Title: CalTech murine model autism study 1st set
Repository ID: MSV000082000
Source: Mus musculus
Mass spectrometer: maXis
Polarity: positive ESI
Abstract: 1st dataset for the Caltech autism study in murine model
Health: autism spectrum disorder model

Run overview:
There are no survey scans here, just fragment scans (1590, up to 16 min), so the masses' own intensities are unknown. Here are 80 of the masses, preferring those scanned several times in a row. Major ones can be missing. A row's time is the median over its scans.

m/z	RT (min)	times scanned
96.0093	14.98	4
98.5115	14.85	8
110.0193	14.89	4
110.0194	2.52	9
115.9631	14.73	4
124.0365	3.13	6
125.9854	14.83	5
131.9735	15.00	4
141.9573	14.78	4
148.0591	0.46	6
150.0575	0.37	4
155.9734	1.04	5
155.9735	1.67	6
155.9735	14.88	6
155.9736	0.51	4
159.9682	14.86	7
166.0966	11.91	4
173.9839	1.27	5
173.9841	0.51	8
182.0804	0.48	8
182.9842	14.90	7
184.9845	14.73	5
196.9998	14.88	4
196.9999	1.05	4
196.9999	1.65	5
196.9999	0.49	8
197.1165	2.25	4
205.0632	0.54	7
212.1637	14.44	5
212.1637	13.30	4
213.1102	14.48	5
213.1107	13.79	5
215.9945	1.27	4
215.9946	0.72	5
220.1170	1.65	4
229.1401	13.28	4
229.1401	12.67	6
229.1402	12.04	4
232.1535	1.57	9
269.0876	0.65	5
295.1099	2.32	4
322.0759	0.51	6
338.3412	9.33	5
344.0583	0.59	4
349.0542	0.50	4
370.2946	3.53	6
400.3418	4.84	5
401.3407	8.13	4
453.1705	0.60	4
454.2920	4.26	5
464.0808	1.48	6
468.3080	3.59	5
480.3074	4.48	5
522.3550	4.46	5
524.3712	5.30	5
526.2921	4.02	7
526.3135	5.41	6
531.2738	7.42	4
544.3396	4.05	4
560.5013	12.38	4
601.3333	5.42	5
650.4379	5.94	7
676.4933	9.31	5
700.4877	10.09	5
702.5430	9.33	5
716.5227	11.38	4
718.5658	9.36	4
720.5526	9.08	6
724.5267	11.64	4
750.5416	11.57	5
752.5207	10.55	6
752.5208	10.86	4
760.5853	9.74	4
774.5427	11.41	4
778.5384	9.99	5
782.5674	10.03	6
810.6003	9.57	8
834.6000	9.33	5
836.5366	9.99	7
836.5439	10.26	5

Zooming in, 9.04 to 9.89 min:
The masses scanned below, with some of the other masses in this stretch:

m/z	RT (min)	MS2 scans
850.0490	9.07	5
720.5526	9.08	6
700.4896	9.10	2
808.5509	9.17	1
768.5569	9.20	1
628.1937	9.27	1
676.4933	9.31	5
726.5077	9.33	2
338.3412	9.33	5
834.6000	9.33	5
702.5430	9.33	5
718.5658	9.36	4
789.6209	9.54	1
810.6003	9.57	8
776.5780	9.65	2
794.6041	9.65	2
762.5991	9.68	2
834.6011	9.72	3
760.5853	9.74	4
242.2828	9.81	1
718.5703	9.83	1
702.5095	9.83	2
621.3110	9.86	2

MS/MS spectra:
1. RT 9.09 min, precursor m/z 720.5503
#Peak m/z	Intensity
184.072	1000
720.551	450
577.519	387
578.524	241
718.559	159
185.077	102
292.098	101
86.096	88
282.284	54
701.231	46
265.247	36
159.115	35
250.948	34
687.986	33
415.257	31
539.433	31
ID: Fragments are those of a phosphatidylcholine. Mass fits PC 31:0, C39H78NO8P, as [M+H]+.
Assigned peaks:
- 720.551 precursor
- 578.524 C33H73NO4P+
- 577.519 C37H69O4+
- 184.072 C5H15NO4P+
- 86.096 C5H12N+

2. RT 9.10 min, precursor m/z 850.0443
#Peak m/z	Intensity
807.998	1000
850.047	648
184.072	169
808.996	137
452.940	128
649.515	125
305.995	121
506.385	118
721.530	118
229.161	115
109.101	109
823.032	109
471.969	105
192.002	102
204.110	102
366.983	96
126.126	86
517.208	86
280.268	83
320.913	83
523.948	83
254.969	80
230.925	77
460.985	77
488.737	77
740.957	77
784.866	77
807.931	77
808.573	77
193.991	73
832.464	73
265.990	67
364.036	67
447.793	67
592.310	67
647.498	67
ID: Mass differences fit HCN to 823.032, C3H6 to 807.998. Small ions: 126.126 C8H16N+, 109.101 C8H13+. Formula: undetermined. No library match.

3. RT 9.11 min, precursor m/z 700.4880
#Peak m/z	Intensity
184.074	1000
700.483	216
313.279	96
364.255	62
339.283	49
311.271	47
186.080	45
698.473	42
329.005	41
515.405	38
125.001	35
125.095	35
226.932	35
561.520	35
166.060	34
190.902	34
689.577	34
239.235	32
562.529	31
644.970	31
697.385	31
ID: Likely the lipid PC 30:3 (C38H70NO8P, [M+H]+). Estimated probability 0.74.
Assigned peaks:
- 700.483 precursor
- 311.271 C23H35+

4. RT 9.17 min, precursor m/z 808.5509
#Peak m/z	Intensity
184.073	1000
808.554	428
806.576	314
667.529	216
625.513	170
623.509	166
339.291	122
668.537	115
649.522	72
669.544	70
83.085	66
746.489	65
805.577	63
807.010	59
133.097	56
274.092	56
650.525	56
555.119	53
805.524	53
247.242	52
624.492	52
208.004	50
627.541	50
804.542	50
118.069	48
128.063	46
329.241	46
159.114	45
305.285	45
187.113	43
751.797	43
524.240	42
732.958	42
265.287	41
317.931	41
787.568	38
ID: Best ion formula, uncertain: C45H79NO9P+. A better scan would help confirm this. Estimated probability 0.84.
Assigned peaks:
- 808.554 precursor
- 669.544 C43H73O5+
- 668.537 C39H75NO5P+
- 667.529 C43H71O5+
- 650.525 C39H73NO4P+
- 524.240 C26H39NO8P+
- 339.291 C24H37N+•
- 265.287 C19H37+
- 247.242 C18H31+
- 184.073 C5H15NO4P+
- 83.085 C6H11+

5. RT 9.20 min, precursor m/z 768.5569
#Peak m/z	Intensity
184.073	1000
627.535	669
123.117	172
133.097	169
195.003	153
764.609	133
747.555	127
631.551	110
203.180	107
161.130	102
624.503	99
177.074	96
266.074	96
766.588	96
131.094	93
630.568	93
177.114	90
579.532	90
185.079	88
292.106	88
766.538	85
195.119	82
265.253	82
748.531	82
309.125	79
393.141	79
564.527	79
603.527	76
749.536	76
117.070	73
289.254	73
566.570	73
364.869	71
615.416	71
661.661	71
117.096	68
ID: Best ion formula, uncertain: C43H79NO8P+. Estimated probability 0.56. Likely class: Glycerophospholipids.
Assigned peaks:
- 627.535 C41H71O4+
- 579.532 C37H71O4+
- 203.180 C15H23+
- 184.073 C5H15NO4P+
- 177.074 C7H13O5+
- 117.070 C9H9+

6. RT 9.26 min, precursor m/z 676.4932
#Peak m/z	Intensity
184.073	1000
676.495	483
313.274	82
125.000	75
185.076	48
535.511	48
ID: PC 28:1, C36H70NO8P, [M+H]+; phosphatidylcholine by its class-specific fragments.
Assigned peaks:
- 676.495 precursor
- 184.073 C5H15NO4P+
- 125.000 C2H6O4P+

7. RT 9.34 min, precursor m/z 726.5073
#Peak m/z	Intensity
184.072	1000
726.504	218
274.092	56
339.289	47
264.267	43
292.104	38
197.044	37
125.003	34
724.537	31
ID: Lipid: PC 32:4 (C40H72NO8P, [M+H]+).
Assigned peaks:
- 726.504 precursor
- 339.289 C21H39O3+
- 264.267 C18H34N+
- 184.072 C5H15NO4P+

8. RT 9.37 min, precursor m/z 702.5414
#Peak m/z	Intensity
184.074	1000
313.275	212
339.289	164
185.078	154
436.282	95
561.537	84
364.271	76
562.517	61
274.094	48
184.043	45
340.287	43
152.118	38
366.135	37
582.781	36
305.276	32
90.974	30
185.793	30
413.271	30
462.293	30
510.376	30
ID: Best ion formula, uncertain: C39H77NO7P+.
Assigned peaks:
- 562.517 C36H68NO3+
- 436.282 C21H43NO6P+
- 339.289 C21H39O3+
- 313.275 C22H35N+•

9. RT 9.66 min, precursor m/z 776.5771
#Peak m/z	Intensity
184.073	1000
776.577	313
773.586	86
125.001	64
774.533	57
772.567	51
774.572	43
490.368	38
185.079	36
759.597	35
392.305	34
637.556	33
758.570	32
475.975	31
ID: A weak lead: PC 34:1;O, C42H82NO9P, [M+H]+. Estimated probability 0.56.
Assigned peaks:
- 184.073 C5H15NO4P+

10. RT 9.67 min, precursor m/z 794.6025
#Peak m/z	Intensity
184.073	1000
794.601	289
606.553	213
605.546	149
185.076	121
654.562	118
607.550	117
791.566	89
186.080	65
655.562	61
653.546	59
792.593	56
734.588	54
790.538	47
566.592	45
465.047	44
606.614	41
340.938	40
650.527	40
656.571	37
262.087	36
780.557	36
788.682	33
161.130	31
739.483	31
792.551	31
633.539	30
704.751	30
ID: Likely the lipid PC O-38:5 (C46H84NO7P, [M+H]+). A better scan would help confirm this. Estimated probability 0.74.
Assigned peaks:
- 794.601 precursor
- 655.562 C43H75O4+
- 606.614 C40H80NO2+
- 606.553 C35H77NO4P+
- 605.546 C39H73O4+
- 184.073 C5H15NO4P+

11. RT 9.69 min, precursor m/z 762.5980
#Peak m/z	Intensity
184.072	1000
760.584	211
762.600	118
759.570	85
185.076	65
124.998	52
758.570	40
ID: [M+H]+ of PC 34:0, C42H84NO8P (rule-based lipid annotation).
Assigned peaks:
- 762.600 precursor
- 184.072 C5H15NO4P+
- 124.998 C2H6O4P+

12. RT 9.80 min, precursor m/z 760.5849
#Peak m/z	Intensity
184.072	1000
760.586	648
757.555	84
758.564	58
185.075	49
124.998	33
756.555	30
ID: Likely formula C42H82NO8P ([M+H]+, ion C42H83NO8P+). Estimated probability 0.96. Likely class: Glycerophospholipids.
Assigned peaks:
- 760.586 precursor
- 184.072 C5H15NO4P+

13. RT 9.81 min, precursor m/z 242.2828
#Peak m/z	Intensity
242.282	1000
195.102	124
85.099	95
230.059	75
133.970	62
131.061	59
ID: Best ion formula, uncertain: C16H36N+.

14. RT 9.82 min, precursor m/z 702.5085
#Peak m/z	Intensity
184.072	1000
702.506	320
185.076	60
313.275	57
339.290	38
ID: Fragments are those of a phosphatidylcholine. Mass fits PC 30:2, C38H72NO8P, as [M+H]+.
Assigned peaks:
- 702.506 precursor
- 184.072 C5H15NO4P+

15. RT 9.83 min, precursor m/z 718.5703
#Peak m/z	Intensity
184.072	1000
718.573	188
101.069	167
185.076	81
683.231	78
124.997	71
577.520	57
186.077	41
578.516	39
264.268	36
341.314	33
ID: [M+H]+ of PC O-32:1, C40H80NO7P (rule-based lipid annotation).
Assigned peaks:
- 718.573 precursor
- 184.072 C5H15NO4P+

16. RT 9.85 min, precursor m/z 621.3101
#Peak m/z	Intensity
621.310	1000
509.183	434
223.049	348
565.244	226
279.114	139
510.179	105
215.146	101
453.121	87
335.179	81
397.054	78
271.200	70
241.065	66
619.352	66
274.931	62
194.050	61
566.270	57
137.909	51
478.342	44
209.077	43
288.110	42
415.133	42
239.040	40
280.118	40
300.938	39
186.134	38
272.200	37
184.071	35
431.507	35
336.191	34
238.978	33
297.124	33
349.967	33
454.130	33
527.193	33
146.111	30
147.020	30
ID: Likely formula C33H50O7P2 ([M+H]+, ion C33H51O7P2+). A better scan would help confirm this. Estimated probability 0.89.
Assigned peaks:
- 621.310 precursor
- 566.270 C33H44O4P2+•
- 565.244 C29H43O7P2+
- 509.183 C25H35O7P2+
- 478.342 C32H46O3+•
- 453.121 C21H27O7P2+
- 335.179 C26H23+
- 297.124 C15H22O4P+
- 147.020 C5H8O3P+

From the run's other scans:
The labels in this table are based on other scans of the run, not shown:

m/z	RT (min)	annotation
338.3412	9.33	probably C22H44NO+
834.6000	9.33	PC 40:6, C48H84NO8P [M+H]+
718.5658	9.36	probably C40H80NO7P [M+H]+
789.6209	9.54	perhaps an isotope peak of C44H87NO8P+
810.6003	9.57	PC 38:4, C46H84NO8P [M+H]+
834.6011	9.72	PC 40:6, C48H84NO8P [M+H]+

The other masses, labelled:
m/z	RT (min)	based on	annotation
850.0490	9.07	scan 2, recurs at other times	unlabelled (perhaps background, or a peak's tail)
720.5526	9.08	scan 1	PC 31:0, C39H78NO8P [M+H]+
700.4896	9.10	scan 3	likely PC 30:3, C38H70NO8P [M+H]+
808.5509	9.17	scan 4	tentatively C45H79NO9P+
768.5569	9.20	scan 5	tentatively C43H79NO8P+
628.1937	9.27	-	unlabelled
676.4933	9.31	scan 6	PC 28:1, C36H70NO8P [M+H]+
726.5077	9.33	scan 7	PC 32:4, C40H72NO8P [M+H]+
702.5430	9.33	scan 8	tentatively C39H77NO7P+
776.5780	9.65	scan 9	tentatively PC 34:1;O, C42H82NO9P [M+H]+
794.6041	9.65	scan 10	likely PC O-38:5, C46H84NO7P [M+H]+
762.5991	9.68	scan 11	PC 34:0, C42H84NO8P [M+H]+
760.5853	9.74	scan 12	probably C42H82NO8P [M+H]+
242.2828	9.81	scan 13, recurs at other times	tentatively C16H36N+ (perhaps background, or a peak's tail)
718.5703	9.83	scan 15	PC O-32:1, C40H80NO7P [M+H]+
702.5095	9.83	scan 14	PC 30:2, C38H72NO8P [M+H]+
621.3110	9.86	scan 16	probably C33H50O7P2 [M+H]+